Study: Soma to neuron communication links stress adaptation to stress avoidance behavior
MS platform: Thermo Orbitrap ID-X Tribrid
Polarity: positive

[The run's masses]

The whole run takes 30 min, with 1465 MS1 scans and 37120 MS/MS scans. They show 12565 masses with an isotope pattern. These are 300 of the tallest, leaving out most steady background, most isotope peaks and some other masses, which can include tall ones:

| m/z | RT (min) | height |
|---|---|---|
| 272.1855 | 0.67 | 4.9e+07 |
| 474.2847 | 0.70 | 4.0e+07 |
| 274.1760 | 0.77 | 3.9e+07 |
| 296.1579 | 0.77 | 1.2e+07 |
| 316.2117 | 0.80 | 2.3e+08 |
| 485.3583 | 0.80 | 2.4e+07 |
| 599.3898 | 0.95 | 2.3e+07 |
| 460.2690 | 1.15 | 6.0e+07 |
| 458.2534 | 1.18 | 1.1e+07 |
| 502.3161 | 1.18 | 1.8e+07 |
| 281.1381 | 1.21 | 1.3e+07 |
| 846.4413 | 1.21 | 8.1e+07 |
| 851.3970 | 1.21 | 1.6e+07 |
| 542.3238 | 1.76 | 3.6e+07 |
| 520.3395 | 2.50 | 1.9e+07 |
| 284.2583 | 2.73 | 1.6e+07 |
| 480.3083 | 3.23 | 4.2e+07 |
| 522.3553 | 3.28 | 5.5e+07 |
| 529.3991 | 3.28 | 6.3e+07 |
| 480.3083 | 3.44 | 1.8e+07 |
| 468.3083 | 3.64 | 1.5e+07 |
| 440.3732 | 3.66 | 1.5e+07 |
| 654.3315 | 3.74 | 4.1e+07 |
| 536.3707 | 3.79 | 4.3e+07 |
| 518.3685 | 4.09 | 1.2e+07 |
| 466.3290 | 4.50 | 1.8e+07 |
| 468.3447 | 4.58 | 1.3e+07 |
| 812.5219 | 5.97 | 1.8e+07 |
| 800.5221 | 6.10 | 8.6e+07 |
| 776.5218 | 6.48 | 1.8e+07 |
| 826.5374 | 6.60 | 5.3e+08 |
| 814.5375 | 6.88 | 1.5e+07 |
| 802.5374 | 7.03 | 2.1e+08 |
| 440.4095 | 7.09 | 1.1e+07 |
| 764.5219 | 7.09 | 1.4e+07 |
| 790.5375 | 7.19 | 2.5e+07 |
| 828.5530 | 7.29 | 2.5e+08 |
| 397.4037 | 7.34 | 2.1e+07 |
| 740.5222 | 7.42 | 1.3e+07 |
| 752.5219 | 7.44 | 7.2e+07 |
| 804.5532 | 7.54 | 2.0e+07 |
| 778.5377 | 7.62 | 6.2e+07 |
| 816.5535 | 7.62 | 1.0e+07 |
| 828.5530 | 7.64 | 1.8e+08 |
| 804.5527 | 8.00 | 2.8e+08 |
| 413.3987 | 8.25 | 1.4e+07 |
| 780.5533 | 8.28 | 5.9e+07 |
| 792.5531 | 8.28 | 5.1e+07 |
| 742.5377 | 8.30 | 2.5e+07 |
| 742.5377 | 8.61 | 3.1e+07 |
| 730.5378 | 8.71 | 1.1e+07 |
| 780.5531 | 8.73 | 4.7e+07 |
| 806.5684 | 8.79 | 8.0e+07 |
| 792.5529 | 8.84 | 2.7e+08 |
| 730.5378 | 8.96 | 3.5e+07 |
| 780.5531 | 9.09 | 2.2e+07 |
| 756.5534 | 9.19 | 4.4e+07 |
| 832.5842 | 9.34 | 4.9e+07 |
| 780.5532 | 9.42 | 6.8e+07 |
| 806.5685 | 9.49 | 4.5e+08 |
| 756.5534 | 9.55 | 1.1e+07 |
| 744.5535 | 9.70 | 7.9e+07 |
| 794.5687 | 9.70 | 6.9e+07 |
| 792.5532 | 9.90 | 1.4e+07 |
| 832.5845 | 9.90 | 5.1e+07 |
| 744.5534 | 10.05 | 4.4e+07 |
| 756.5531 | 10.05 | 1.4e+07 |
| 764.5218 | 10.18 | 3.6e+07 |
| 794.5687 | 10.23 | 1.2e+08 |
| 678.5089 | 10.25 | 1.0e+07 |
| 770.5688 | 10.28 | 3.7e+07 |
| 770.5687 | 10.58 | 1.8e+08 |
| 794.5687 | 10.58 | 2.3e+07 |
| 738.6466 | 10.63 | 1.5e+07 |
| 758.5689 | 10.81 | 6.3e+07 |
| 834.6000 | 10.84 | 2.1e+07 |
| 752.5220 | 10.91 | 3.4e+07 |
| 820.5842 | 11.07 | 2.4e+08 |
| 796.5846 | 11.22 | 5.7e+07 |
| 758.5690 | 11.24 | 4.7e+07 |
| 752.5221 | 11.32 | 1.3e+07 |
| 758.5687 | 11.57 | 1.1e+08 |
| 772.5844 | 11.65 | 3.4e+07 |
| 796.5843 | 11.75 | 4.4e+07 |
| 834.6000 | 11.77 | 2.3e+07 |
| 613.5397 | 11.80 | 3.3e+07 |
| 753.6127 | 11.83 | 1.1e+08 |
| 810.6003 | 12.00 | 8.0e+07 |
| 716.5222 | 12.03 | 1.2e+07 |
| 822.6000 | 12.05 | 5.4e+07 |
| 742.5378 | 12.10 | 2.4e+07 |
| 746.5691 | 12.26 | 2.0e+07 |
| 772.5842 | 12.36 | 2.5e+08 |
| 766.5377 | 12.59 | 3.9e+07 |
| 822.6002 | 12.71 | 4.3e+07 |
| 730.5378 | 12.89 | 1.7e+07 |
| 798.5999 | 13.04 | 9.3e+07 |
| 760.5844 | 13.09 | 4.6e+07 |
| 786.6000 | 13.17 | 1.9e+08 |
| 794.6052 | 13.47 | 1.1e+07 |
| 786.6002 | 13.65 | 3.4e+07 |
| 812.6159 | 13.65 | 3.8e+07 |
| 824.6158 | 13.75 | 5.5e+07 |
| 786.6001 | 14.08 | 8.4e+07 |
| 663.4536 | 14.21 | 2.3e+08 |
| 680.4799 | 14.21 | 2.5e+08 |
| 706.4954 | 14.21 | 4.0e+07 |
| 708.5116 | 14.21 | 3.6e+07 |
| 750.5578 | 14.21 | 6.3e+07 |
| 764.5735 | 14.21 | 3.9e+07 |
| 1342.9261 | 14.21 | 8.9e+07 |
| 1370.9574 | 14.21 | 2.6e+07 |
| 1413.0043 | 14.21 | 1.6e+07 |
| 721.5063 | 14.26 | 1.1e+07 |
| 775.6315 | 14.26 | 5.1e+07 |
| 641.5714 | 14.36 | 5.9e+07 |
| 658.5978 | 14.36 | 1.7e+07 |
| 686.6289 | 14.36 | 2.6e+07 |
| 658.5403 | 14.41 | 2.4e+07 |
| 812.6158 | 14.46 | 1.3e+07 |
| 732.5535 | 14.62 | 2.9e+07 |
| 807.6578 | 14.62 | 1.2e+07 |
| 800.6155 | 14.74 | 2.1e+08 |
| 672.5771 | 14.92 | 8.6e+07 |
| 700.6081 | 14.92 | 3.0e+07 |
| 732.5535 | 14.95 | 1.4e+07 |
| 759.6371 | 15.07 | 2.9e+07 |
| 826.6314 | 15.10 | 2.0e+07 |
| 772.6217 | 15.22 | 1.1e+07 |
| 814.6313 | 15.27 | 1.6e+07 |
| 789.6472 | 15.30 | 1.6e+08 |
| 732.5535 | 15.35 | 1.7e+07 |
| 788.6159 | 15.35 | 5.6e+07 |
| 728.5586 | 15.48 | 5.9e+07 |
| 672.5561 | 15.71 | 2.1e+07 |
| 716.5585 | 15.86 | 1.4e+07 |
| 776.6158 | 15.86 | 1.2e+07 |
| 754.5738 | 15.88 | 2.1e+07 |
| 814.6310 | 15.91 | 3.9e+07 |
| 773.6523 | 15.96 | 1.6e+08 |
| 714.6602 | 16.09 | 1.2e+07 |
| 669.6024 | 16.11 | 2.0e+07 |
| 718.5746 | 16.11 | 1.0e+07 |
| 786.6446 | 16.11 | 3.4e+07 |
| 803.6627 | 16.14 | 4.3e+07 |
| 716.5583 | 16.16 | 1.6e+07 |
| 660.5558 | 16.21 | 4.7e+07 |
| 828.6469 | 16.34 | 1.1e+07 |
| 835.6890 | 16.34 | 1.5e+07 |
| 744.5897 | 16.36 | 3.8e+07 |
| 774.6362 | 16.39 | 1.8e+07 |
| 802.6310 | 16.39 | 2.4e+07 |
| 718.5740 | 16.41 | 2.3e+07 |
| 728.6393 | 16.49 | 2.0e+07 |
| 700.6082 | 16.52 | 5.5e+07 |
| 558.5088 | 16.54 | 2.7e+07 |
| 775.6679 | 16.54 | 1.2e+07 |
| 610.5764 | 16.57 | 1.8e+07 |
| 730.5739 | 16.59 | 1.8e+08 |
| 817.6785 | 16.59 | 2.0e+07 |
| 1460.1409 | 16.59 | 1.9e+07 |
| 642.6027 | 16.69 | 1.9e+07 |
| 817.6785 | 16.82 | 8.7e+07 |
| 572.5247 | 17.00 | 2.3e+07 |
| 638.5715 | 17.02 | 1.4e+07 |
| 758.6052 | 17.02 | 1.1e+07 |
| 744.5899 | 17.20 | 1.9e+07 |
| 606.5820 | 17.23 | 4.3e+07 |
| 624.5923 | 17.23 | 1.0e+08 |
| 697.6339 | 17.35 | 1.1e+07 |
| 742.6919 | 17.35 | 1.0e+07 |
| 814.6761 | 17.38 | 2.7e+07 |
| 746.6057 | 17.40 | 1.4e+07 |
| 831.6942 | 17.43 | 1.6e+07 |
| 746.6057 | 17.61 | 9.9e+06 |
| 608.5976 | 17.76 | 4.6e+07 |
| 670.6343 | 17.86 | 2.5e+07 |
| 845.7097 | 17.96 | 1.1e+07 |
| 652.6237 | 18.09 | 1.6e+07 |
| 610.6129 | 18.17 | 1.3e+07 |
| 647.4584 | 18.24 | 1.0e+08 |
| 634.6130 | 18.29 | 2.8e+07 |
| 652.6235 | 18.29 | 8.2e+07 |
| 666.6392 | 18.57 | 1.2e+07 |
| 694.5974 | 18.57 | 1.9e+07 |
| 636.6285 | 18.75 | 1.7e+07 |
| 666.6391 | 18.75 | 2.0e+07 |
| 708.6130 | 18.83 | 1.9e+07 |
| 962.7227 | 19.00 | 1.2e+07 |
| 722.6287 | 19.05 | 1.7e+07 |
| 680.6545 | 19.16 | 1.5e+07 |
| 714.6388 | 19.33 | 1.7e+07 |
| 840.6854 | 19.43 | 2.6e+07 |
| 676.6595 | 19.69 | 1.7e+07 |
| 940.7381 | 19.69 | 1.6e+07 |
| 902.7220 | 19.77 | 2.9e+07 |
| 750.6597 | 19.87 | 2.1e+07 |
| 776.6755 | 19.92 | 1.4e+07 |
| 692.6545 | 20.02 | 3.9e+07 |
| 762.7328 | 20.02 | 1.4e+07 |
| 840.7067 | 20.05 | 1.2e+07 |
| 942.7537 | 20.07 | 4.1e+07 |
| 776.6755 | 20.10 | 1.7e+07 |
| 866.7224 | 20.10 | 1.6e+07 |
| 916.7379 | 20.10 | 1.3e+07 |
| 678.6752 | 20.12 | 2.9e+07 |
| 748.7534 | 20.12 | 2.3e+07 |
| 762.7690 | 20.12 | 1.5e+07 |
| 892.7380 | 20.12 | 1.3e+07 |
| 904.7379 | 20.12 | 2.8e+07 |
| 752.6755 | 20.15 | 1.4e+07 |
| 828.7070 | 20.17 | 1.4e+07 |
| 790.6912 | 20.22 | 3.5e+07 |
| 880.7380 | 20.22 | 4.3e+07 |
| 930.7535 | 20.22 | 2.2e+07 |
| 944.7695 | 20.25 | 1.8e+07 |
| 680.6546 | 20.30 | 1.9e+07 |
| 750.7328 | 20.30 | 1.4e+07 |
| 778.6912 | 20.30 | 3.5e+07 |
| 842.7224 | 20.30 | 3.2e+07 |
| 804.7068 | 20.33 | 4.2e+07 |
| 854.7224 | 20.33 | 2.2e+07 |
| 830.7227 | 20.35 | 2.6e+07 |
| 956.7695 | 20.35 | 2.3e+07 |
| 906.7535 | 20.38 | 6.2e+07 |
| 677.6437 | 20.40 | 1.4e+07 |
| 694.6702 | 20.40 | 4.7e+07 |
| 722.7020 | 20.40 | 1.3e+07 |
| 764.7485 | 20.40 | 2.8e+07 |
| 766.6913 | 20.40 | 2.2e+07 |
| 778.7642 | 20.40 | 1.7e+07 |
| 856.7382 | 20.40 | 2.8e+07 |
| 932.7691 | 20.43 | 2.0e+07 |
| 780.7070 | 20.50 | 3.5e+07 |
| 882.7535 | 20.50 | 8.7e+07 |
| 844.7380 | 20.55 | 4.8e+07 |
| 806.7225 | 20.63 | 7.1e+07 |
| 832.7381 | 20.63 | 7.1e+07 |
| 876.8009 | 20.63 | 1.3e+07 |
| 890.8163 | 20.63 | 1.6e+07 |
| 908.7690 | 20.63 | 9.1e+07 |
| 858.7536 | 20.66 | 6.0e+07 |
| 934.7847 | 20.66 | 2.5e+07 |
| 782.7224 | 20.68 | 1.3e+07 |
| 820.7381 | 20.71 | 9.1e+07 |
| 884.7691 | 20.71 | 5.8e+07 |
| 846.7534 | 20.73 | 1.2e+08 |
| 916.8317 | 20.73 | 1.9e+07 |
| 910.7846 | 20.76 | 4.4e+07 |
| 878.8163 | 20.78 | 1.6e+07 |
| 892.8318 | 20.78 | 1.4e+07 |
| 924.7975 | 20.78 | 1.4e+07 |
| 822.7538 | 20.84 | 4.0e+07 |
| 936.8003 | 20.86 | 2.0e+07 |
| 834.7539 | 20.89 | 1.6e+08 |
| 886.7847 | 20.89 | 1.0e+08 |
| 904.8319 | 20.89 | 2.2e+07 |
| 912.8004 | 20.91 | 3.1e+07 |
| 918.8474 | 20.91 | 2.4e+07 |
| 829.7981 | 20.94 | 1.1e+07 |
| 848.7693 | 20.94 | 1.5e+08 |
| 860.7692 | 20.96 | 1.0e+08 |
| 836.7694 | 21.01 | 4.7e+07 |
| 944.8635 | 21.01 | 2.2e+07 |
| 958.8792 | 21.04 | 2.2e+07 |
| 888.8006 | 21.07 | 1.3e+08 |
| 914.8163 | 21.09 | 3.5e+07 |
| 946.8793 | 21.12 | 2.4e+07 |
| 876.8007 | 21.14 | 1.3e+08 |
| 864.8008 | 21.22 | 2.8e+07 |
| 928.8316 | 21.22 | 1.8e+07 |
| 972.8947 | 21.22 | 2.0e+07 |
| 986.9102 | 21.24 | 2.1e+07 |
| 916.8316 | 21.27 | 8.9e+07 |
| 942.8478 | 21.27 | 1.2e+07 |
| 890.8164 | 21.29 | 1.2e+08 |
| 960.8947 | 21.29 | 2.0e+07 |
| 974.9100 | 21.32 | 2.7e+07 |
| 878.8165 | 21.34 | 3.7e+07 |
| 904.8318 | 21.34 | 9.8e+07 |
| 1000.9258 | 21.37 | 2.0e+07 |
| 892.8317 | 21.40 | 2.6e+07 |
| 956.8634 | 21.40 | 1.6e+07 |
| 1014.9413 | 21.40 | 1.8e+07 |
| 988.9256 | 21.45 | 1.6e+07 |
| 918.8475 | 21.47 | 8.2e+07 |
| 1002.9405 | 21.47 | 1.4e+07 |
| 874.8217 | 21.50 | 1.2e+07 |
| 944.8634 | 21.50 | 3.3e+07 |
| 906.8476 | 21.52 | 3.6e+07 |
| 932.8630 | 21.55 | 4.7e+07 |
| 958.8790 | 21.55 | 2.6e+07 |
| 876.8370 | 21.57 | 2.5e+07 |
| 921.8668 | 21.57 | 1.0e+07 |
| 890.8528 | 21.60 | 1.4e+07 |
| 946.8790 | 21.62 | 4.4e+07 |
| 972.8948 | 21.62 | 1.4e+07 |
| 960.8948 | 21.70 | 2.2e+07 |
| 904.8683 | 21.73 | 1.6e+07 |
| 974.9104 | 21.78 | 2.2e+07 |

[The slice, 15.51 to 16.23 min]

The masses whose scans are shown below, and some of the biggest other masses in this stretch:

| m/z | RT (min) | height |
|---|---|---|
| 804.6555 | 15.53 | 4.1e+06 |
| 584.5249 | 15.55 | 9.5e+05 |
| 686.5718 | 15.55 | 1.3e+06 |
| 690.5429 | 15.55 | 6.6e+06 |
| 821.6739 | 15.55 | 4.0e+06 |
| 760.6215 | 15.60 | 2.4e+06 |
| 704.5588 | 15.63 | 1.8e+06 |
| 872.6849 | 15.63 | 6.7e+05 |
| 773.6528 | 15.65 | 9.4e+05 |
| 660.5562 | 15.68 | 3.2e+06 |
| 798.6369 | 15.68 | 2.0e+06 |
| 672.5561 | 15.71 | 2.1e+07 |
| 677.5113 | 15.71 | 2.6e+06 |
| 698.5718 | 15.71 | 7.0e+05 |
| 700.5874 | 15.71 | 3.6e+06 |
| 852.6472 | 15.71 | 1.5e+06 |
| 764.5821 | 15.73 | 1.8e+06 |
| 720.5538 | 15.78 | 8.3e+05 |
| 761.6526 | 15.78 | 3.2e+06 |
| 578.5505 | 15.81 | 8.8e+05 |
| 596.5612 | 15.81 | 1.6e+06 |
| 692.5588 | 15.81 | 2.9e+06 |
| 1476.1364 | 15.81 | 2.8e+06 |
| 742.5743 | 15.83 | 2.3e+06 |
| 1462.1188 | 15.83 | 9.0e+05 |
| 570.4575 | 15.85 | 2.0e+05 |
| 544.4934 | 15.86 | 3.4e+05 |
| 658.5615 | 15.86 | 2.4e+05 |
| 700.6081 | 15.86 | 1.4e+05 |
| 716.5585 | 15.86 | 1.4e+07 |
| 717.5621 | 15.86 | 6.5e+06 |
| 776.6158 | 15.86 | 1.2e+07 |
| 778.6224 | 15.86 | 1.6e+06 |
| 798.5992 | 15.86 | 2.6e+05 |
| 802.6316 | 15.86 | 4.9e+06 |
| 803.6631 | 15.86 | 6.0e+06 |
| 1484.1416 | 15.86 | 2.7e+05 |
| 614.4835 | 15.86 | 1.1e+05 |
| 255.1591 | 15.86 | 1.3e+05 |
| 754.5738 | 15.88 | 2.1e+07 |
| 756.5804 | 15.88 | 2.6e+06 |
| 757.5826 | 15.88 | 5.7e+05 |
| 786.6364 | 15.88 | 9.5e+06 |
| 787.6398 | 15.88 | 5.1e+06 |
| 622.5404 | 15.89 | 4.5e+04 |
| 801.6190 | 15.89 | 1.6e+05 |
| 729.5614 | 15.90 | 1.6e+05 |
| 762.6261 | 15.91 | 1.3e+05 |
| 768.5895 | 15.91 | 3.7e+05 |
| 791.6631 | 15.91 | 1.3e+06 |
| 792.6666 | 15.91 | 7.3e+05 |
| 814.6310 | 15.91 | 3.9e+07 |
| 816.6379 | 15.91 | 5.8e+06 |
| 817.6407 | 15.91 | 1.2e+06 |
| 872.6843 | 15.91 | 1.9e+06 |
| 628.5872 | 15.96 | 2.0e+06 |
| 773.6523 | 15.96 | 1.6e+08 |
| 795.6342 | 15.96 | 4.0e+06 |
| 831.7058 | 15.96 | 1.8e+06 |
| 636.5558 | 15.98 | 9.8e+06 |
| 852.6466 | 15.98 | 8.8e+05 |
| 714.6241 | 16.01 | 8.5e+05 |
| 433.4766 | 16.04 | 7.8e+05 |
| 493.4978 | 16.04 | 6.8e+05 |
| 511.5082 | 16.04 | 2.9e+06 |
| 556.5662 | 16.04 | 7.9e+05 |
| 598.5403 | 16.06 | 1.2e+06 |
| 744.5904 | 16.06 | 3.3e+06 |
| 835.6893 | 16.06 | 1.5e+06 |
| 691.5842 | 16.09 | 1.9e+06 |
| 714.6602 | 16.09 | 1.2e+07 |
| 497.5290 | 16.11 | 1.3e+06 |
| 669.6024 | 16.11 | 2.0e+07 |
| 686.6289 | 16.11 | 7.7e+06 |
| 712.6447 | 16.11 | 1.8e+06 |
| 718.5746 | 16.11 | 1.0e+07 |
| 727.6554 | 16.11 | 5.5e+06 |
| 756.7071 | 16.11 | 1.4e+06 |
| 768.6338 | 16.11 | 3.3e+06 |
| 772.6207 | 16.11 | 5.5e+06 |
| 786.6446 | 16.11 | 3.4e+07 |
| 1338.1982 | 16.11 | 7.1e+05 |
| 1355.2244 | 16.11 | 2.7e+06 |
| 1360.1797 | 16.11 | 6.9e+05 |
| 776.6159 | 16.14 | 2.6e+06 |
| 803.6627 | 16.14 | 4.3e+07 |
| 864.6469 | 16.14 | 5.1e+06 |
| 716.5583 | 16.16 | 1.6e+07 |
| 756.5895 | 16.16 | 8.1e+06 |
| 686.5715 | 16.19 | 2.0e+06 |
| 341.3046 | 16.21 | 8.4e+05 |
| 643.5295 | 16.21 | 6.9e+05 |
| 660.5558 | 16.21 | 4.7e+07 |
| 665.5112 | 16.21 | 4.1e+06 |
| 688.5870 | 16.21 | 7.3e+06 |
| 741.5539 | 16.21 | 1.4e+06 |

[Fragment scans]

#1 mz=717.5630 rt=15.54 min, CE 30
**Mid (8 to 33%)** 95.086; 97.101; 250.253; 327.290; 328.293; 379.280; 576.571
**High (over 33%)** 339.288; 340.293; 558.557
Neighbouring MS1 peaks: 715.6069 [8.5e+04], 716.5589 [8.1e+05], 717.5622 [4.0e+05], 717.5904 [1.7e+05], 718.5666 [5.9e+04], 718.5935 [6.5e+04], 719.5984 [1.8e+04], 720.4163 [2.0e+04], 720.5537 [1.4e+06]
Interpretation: Ion formula C40H79NO7P+; adduct and structure open. What was isolated is the M+1 isotope of that ion.

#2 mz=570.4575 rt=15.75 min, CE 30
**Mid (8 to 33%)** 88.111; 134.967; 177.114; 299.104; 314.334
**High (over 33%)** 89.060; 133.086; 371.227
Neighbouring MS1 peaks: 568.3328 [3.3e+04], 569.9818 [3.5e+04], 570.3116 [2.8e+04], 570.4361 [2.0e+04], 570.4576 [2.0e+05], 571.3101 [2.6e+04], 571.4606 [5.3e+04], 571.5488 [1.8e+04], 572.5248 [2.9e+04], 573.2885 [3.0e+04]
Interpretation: Ion formula C29H64NO9+; adduct and structure open. Class: Organooxygen compounds.
Annotated peaks:
  89.060 C4H9O2+
  133.086 C6H13O3+
  177.114 C11H15NO+•
  371.227 C16H35O9+

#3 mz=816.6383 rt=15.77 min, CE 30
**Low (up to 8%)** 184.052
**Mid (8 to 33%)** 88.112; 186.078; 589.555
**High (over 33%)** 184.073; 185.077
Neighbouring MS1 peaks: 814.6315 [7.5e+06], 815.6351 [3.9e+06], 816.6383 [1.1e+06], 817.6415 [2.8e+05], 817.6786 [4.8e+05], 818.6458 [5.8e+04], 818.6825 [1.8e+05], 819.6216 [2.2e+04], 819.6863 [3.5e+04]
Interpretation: Likely the lipid PC 38:2 (C46H88NO8P, [M+H]+). What was isolated is the M+2 isotope of that ion.

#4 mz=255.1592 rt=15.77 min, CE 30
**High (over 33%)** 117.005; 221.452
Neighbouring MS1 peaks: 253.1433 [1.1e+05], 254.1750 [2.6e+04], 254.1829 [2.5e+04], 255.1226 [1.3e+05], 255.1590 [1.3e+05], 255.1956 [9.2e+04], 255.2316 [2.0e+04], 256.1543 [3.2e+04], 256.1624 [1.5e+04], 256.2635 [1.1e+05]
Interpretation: Best ion formula, uncertain: C14H23O4+. This scan alone may not settle the call. Much of the strong signal is not assigned to this ion. The spectrum may be mixed.

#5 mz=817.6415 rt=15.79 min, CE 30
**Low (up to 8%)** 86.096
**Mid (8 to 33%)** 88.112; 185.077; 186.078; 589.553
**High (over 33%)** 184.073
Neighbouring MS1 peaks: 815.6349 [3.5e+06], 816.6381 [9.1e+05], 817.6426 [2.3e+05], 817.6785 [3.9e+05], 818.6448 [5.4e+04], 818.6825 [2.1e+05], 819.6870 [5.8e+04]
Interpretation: Ion formula C45H90N2O8P+; adduct and structure open. This ion alone may not settle the call.
Annotated peaks:
  86.096 C5H12N+
  88.112 C5H14N+
  184.073 C5H15NO4P+
  589.553 C39H73O3+

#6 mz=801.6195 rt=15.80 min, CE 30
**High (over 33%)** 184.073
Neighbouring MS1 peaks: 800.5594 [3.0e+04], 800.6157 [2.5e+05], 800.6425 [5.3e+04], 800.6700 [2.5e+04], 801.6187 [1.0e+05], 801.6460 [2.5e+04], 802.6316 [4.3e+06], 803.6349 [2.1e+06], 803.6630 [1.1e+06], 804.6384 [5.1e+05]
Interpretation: Tentatively CCCCCC=CCC=CCCCCCCCC(=O)OC(COC(=O)CCCCCCCCCCCCCCCCCCC)COP(=O)(O)OCCN(C)C or a related isomer (C45H86NO8P, [M+H]+). Class: Glycerophospholipids. What was isolated is the M+1 isotope of that ion.

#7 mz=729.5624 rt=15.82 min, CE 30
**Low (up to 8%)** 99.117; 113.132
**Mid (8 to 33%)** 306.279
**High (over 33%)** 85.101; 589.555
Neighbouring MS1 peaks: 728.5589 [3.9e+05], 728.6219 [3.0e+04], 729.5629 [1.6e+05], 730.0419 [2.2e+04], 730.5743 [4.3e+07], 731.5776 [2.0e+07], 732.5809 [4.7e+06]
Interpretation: Best ion formula, uncertain: C41H79NO7P+. What was isolated is the M+1 isotope of that ion.

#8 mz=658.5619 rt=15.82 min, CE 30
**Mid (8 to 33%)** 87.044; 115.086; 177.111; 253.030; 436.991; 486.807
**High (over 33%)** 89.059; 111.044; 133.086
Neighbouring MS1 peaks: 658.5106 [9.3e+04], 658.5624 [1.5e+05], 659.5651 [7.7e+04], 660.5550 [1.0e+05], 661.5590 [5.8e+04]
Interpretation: Ion C38H76NO7+, likely [M+NH4]+ of C38H72O7; structure open. This scan alone may not settle the call.
Annotated peaks:
  87.044 C4H7O2+
  111.044 C6H7O2+
Candidates for C38H72O7 [M+NH4]+, with the chance of each:
  CCCCCCCCCCCCCCCC(=O)OCC(OC(=O)CCCCCCCCCCCCCCC)C1OCC(O)C1O (in silico) 5%
  CCCCCCCCCCCCCCCC(=O)OC(CO)C1OCC(O)C1OC(=O)CCCCCCCCCCCCCCC 4%
  CC(C)CCCCCCCCCCCCC(=O)OC(CO)C1OCC(O)C1OC(=O)CCCCCCCCCCCCC(C)C 3%
  something else 88%

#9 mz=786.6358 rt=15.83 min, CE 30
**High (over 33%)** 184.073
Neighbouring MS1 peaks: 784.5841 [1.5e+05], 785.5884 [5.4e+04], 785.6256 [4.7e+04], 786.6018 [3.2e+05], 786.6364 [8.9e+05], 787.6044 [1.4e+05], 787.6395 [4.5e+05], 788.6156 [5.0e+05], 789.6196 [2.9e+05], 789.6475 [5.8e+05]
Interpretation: Best ion formula, uncertain: C45H89NO7P+. Class: Glycerophospholipids.
Annotated peaks:
  184.073 C5H15NO4P+

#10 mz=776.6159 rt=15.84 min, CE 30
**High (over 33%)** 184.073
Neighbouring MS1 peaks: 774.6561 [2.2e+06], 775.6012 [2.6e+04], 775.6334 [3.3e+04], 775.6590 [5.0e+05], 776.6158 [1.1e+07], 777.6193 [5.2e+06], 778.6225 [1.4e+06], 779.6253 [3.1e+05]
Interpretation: Lipid PC 35:0 (C43H86NO8P, [M+H]+); chains and positions are not fixed.
Annotated peaks:
  184.073 C5H15NO4P+

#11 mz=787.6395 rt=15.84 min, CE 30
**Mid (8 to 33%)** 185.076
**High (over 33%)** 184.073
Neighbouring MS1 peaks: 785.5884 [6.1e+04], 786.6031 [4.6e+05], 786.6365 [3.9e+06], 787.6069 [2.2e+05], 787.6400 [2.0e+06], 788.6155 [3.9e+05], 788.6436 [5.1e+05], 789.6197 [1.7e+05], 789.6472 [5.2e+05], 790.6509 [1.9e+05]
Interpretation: Best ion formula, uncertain: C45H89NO7P+.

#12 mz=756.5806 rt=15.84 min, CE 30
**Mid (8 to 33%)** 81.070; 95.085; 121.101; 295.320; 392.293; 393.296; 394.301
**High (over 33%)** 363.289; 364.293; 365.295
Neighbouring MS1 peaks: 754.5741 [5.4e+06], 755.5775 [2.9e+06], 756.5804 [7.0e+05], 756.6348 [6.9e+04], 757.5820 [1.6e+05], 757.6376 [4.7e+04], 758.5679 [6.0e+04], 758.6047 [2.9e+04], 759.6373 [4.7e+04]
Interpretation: By mass alone: 121.101 C9H13+, 95.085 C7H11+, 81.070 C6H9+.

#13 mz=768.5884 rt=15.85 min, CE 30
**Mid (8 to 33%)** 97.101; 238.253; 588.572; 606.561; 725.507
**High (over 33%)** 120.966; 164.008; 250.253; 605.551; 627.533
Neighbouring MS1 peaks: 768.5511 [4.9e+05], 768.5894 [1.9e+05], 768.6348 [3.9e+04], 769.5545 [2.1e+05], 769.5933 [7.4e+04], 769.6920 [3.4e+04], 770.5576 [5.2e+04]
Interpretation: Ion formula C44H83NO7P+; adduct and structure open. Class: Glycerophospholipids. This scan alone may not settle the call. The spectrum may be mixed.
Annotated peaks:
  97.101 C7H13+
  238.253 C16H32N+
  250.253 C17H32N+
  588.572 C39H74NO2+
  605.551 C39H73O4+
  606.561 C42H72NO+
  627.533 C41H71O4+

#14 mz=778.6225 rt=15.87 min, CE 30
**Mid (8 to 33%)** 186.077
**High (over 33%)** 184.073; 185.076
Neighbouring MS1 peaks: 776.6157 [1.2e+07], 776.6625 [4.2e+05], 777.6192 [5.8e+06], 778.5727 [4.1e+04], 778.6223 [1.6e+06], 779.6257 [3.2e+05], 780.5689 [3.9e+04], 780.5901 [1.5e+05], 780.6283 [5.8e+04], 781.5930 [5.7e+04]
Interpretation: Likely the lipid PC 35:0 (C43H86NO8P, [M+H]+). What was isolated is the M+2 isotope of that ion.

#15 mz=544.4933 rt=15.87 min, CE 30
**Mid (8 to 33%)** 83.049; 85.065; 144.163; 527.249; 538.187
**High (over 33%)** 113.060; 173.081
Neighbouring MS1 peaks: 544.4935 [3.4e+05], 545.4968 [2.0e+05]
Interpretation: Ion C32H66NO5+, likely [M+NH4]+ of C32H62O5; structure open.
Annotated peaks:
  83.049 C5H7O+
  85.065 C5H9O+
  113.060 C6H9O2+
  173.081 C8H13O4+

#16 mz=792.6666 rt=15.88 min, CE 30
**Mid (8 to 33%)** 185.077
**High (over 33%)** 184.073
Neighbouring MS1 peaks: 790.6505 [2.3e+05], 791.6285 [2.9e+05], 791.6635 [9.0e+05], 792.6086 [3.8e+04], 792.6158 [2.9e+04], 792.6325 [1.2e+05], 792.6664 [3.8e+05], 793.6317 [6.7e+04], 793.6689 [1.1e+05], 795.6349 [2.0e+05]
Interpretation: Best ion formula, uncertain: C44H92N2O7P+. What was isolated is the M+1 isotope of that ion.

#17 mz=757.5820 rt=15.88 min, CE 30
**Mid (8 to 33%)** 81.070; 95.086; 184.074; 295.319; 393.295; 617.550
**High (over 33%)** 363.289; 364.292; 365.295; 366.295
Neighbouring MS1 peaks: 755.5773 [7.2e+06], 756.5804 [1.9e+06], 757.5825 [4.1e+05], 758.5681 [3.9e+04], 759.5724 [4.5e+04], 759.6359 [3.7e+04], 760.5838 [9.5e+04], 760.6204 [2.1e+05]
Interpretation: By mass alone: 95.086 C7H11+, 81.070 C6H9+.

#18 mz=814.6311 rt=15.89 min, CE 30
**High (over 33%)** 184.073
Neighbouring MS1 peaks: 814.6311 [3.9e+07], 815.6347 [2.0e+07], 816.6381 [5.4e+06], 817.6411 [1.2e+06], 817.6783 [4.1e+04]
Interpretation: Ion C46H89NO8P+, likely [M+H]+ of C46H88NO8P; structure open. Class: Glycerophospholipids.
Annotated peaks:
  184.073 C5H15NO4P+

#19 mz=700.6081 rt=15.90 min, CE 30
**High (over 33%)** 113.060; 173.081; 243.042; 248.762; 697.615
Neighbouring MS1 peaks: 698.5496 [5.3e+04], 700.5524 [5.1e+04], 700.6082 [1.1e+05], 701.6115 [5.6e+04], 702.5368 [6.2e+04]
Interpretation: Best ion formula, uncertain: C41H82NO7+.
Annotated peaks:
  113.060 C6H9O2+
  173.081 C8H13O4+

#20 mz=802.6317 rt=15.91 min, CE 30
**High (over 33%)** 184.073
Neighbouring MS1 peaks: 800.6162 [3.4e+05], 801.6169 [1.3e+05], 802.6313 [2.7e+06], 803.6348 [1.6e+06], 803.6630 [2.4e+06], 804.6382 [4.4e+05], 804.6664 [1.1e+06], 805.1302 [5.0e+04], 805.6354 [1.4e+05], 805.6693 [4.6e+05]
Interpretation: Lipid PC 37:1 (C45H88NO8P, [M+H]+); chains and positions are not fixed.
Annotated peaks:
  184.073 C5H15NO4P+

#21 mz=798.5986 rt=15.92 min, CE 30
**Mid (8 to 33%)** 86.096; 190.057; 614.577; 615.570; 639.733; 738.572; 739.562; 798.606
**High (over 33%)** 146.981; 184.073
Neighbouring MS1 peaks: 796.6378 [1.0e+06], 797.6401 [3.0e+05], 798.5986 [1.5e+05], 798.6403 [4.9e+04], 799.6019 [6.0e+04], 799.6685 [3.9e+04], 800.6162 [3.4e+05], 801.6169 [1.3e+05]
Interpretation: Elutes with scan 10, and the two masses fit one molecule, C43H86NO8P, as [M+H]+ there and [M+Na]+ here. Going by this scan only: Ion C45H85NO8P+, likely [M+H]+ of C45H84NO8P; structure open. Class: Glycerophospholipids. This scan alone may not settle the call.
Annotated peaks:
  86.096 C5H12N+
  184.073 C5H15NO4P+
  615.570 C41H75O3+
  739.562 C43H80O7P+ (C2H5NO lost)
  798.606 C45H85NO8P+ precursor

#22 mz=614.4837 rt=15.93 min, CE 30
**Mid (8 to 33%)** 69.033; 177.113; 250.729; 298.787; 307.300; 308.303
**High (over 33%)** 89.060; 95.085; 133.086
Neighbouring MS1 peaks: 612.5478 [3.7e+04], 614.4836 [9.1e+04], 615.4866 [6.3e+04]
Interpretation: Ion C31H68NO10+, likely [M+NH4]+ of C31H64O10; structure open.
Annotated peaks:
  69.033 C4H5O+
  89.060 C4H9O2+
  95.085 C7H11+
  133.086 C6H13O3+
  177.113 C8H17O4+
  307.300 C21H39O+
Candidates for C31H64O10 [M+NH4]+, with the chance of each:
  CCCCCCCCCCCCCOCCOCCOCCOCCOCCOCCOCCOCCOCCO 20%
  something else 80%

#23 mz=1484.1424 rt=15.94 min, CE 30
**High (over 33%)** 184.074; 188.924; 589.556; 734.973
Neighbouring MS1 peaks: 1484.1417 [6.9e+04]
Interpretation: Best ion formula, uncertain: C84H161N2O14P2+. This ion alone may not settle the call. Much of the strong signal is not assigned to this ion.

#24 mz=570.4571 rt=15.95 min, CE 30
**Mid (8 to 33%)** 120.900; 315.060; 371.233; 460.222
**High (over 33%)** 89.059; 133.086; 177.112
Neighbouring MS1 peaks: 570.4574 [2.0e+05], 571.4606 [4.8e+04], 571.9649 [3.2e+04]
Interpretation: Ion C29H64NO9+, likely [M+NH4]+ of C29H60O9; structure open. Class: Organooxygen compounds.
Annotated peaks:
  89.059 C4H9O2+
  133.086 C6H13O3+
  177.112 C8H17O4+
Candidates for C29H60O9 [M+NH4]+, with the chance of each:
  CCCCCCCCCCCC(C)OCCOCCOCCOCCOCCOCCOCCOCCO 26%
  CCCCCCCCCCCCCOCCOCCOCCOCCOCCOCCOCCOCCO 14%
  CCCCCCCCCCC(CC)OCCOCCOCCOCCOCCOCCOCCOCCO (in silico) 4%
  CCCCCCC(CCCCCC)OCCOCCOCCOCCOCCOCCOCCOCCO (in silico) 3%
  something else 53%

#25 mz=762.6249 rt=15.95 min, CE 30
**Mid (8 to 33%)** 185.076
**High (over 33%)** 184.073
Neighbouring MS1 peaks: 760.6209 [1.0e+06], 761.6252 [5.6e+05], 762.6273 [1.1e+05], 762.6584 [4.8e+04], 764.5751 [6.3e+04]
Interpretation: Likely the lipid PC O-35:1 (C43H86NO7P, [M+H]+). What was isolated is the M+2 isotope of that ion.

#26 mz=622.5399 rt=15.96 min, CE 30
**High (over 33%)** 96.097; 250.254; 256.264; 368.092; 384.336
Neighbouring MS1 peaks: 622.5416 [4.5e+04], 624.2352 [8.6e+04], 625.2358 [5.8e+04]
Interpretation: Best ion formula, uncertain: C38H72NO5+. Much of the strong signal is not assigned to this ion.

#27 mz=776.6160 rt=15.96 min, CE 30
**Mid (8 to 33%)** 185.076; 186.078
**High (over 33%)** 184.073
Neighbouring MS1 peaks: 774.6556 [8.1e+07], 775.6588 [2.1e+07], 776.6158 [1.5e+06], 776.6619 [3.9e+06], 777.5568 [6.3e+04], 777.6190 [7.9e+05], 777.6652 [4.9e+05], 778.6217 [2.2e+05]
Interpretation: Ion C43H87NO8P+, likely [M+H]+ of C43H86NO8P; structure open. Class: Glycerophospholipids.
Annotated peaks:
  184.073 C5H15NO4P+

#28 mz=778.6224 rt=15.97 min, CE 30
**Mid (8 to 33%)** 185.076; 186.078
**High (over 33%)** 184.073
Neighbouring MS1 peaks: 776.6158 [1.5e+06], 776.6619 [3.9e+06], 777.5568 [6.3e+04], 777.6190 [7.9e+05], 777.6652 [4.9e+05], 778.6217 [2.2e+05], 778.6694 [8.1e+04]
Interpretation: Likely the lipid PC 35:0 (C43H86NO8P, [M+H]+). What was isolated is the M+2 isotope of that ion.

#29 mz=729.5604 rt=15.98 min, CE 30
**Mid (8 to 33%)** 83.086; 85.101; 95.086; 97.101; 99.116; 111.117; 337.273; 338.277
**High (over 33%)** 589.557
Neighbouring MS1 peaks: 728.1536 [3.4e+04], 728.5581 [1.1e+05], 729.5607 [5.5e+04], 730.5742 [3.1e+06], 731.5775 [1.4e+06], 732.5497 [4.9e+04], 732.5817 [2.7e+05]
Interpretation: Best ion formula, uncertain: C41H79NO7P+. What was isolated is the M+1 isotope of that ion.

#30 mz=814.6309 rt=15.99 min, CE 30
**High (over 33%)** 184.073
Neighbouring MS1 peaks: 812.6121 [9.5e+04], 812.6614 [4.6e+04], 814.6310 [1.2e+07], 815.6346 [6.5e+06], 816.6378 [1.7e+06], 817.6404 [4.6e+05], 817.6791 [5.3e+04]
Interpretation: Ion C46H89NO8P+, likely [M+H]+ of C46H88NO8P; structure open. Class: Glycerophospholipids.
Annotated peaks:
  184.073 C5H15NO4P+

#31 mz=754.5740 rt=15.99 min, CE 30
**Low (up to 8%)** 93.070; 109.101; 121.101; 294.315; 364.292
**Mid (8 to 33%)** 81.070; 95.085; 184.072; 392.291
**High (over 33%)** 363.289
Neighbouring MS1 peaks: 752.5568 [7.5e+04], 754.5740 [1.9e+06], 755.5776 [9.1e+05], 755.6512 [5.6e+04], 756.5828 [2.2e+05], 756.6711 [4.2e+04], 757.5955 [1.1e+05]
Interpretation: Ion formula C43H81NO7P+; adduct and structure open. Class: Glycerophospholipids.
Annotated peaks:
  81.070 C6H9+
  93.070 C7H9+
  95.085 C7H11+
  109.101 C8H13+
  121.101 C9H13+
  184.072 C5H15NO4P+
  294.315 C20H40N+
  363.289 C23H39O3+
  392.291 C20H43NO4P+

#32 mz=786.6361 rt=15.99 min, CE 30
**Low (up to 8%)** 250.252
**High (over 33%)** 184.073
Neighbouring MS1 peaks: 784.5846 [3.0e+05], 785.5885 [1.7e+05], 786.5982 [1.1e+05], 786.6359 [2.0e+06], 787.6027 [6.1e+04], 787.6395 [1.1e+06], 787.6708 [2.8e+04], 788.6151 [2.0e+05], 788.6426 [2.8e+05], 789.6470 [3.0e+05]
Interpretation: Ion formula C45H89NO7P+; adduct and structure open. Class: Glycerophospholipids.
Annotated peaks:
  184.073 C5H15NO4P+
  250.252 C17H32N+

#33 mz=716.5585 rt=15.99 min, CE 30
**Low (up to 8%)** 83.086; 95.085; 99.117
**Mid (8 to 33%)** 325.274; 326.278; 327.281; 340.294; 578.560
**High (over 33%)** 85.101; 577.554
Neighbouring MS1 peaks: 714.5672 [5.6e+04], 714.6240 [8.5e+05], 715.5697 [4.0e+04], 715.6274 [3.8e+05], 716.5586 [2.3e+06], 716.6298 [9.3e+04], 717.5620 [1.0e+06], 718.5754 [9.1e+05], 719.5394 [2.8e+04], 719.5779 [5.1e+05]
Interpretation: Best ion formula, uncertain: C40H79NO7P+. Class: Glycerophospholipids.
Annotated peaks:
  83.086 C6H11+
  85.101 C6H13+
  95.085 C7H11+
  99.117 C7H15+
  577.554 C38H73O3+

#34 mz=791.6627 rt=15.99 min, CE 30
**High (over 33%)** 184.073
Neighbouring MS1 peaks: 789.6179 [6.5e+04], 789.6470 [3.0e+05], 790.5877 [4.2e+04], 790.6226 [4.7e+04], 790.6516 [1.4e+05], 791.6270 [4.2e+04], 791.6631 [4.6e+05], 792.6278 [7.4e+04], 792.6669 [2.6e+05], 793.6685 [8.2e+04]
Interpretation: Best ion formula, uncertain: C44H92N2O7P+.
Annotated peaks:
  184.073 C5H15NO4P+

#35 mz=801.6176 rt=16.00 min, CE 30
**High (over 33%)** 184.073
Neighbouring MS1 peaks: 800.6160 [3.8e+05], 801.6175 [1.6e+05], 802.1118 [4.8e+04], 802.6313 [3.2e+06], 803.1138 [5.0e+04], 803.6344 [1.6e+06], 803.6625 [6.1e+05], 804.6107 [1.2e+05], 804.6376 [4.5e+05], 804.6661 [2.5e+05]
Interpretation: Tentatively CCCCCC=CCC=CCCCCCCCC(=O)OC(COC(=O)CCCCCCCCCCCCCCCCCCC)COP(=O)(O)OCCN(C)C or a related isomer (C45H86NO8P, [M+H]+). Class: Glycerophospholipids. What was isolated is the M+1 isotope of that ion.

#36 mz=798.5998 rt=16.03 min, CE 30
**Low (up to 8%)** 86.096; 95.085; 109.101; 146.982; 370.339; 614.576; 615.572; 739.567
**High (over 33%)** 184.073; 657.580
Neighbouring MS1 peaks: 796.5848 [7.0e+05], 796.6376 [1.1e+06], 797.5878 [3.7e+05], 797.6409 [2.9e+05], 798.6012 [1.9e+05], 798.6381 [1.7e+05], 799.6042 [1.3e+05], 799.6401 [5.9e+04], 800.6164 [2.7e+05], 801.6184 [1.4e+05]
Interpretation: Appears at about the same time as scan 10, and together they fit one molecule, C43H86NO8P, as [M+H]+ there and [M+Na]+ here. Going by this scan only: Ion formula C45H85NO8P+; adduct and structure open. Class: Glycerophospholipids.
Annotated peaks:
  86.096 C5H12N+
  95.085 C7H11+
  109.101 C8H13+
  184.073 C5H15NO4P+
  657.580 C43H77O4+

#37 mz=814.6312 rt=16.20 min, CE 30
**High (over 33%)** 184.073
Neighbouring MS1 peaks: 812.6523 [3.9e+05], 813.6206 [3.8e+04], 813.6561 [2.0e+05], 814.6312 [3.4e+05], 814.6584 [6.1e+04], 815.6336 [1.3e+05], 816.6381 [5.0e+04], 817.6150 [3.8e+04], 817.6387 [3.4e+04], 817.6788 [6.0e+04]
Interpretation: [M+H]+ of PC 38:2, C46H88NO8P (rule-based lipid annotation).
Annotated peaks:
  184.073 C5H15NO4P+

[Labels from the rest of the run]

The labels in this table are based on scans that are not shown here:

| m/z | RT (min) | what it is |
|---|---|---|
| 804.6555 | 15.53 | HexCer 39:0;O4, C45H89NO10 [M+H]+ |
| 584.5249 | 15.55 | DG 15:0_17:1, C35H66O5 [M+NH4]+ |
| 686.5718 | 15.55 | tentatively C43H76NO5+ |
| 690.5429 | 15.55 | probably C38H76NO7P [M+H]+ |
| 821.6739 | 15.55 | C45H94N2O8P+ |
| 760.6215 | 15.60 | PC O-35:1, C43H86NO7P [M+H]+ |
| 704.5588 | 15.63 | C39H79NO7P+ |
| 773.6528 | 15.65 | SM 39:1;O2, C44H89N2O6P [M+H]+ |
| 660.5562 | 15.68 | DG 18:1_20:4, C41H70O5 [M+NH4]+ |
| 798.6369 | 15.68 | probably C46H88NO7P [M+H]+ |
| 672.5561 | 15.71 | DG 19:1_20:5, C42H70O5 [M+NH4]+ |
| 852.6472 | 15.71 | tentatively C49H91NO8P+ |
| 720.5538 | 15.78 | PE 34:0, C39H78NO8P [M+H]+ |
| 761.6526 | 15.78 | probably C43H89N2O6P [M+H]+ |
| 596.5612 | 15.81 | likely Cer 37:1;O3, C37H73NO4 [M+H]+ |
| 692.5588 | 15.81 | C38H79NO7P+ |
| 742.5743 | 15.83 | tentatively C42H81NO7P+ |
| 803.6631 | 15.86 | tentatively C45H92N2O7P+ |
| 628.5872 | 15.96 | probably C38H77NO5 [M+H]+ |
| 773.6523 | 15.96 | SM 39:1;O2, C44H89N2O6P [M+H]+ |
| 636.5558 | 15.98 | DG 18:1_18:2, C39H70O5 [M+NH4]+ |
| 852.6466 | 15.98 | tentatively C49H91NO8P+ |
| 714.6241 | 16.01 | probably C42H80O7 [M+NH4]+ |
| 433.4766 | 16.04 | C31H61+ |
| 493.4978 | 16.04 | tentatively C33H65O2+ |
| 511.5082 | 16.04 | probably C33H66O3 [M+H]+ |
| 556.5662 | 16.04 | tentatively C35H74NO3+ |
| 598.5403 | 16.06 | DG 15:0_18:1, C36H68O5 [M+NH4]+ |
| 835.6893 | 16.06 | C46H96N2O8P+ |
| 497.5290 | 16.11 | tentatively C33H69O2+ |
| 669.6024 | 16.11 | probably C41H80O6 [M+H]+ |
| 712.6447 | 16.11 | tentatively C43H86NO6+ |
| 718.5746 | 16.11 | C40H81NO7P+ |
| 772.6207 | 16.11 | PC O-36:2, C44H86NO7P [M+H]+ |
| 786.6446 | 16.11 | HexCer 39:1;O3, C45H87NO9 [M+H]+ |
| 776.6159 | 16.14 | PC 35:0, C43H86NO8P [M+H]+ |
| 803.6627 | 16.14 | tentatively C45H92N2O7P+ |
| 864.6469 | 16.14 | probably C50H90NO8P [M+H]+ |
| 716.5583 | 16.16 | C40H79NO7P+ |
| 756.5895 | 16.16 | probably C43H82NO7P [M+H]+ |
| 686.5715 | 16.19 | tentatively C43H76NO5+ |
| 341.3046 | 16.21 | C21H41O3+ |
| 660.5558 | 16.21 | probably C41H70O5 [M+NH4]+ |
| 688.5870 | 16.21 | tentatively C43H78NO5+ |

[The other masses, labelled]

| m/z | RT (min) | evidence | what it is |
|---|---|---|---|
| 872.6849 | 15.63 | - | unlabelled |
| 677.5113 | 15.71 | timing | probably [M+Na]+ of the molecule that gives 672.5561 (DG 19:1_20:5) |
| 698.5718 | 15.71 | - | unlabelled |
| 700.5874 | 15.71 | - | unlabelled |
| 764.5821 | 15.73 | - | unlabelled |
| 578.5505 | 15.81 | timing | probably [M+H-H2O]+ of the molecule that gives 596.5612 (likely Cer 37:1;O3) |
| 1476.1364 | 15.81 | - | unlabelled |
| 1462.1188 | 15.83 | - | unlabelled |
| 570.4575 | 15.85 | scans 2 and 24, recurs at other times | probably C29H60O9 [M+NH4]+ (perhaps background, or a peak's tail) |
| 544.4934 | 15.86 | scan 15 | probably C32H62O5 [M+NH4]+ |
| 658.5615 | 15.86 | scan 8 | probably C38H72O7 [M+NH4]+ |
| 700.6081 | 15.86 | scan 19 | tentatively C41H82NO7+ |
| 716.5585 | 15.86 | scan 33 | tentatively C40H79NO7P+ |
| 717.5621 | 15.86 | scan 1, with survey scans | probably an isotope peak of 716.5585 |
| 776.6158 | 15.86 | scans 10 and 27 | PC 35:0, C43H86NO8P [M+H]+ |
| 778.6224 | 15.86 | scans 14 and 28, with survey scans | probably an isotope peak of 776.6158 |
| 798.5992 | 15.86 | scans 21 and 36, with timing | probably C45H84NO8P [M+H]+, though it may just be [M+Na]+ of the molecule that gives 776.6158 (PC 35:0) |
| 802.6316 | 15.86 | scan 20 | PC 37:1, C45H88NO8P [M+H]+ |
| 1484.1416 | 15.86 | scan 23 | tentatively C84H161N2O14P2+ (the spectrum may be mixed) |
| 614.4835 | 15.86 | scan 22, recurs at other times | probably C31H64O10 [M+NH4]+ (perhaps background, or a peak's tail) |
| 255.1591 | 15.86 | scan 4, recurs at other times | tentatively C14H23O4+ (the spectrum may be mixed) (perhaps background, or a peak's tail) |
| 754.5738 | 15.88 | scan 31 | C43H81NO7P+ |
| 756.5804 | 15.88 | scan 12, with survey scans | probably an isotope peak of 754.5738 |
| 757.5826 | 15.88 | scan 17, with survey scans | probably an isotope peak of 754.5738 |
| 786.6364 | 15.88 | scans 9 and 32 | tentatively C45H89NO7P+ |
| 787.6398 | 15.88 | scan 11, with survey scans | probably an isotope peak of 786.6364 |
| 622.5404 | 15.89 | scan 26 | tentatively C38H72NO5+ (the spectrum may be mixed) |
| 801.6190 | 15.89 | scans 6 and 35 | perhaps an isotope peak of C45H87NO8P+ |
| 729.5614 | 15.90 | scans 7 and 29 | perhaps an isotope peak of C41H79NO7P+ |
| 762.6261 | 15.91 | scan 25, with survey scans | probably an isotope peak of 760.6209 |
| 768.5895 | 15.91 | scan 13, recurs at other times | probably C44H83NO7P+ (the spectrum may be mixed) (perhaps background, or a peak's tail) |
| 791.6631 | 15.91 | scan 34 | tentatively C44H92N2O7P+ |
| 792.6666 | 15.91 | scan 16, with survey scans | probably an isotope peak of 791.6631 |
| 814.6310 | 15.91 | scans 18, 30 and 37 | PC 38:2, C46H88NO8P [M+H]+ |
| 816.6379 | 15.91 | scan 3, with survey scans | probably an isotope peak of 814.6310 |
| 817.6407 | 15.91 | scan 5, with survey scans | probably an isotope peak of 814.6310, and not the ion that its scan alone suggests |
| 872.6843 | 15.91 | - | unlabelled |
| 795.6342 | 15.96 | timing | probably [M+Na]+ of the molecule that gives 773.6523 (SM 39:1;O2) |
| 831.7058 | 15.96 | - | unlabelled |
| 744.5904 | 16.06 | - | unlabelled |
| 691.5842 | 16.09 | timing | probably [M+Na]+ of the molecule that gives 669.6024 (C41H80O6) |
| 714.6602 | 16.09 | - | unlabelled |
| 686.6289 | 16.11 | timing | probably [M+NH4]+ of the molecule that gives 669.6024 (C41H80O6) |
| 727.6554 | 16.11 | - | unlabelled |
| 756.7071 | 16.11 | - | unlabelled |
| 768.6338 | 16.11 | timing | probably [M+H-H2O]+ of the molecule that gives 786.6446 (HexCer 39:1;O3) |
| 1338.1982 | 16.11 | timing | probably [2M+H]+ of the molecule that gives 669.6024 (C41H80O6) |
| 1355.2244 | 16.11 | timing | probably [2M+NH4]+ of the molecule that gives 669.6024 (C41H80O6) |
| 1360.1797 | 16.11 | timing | probably [2M+Na]+ of the molecule that gives 669.6024 (C41H80O6) |
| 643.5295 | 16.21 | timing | probably [M+H]+ of the molecule that gives 660.5558 (C41H70O5) |
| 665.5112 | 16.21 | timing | probably [M+Na]+ of the molecule that gives 660.5558 (C41H70O5) |
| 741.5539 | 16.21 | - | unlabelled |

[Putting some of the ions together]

- At 15.71 min, 2 masses probably come from one molecule, DG 19:1_20:5 (C42H70O5): 672.5561 [M+NH4]+ and 677.5113 [M+Na]+.
- At 15.81 min, 2 masses probably come from one molecule, likely Cer 37:1;O3 (C37H73NO4): 596.5612 [M+H]+ and 578.5505 [M+H-H2O]+.
- At 15.96 min, 2 masses probably come from one molecule, SM 39:1;O2 (C44H89N2O6P): 773.6523 [M+H]+ and 795.6342 [M+Na]+.
- At 16.11 min, 2 masses probably come from one molecule, HexCer 39:1;O3 (C45H87NO9): 786.6446 [M+H]+ and 768.6338 [M+H-H2O]+.
- At 16.11 min, 6 masses probably come from one molecule, C41H80O6: 669.6024 [M+H]+, 691.5842 [M+Na]+, 686.6289 [M+NH4]+, 1338.1982 [2M+H]+, 1360.1797 [2M+Na]+ and 1355.2244 [2M+NH4]+.
- At 16.21 min, 3 masses probably come from one molecule, C41H70O5: 660.5558 [M+NH4]+, 643.5295 [M+H]+ and 665.5112 [M+Na]+.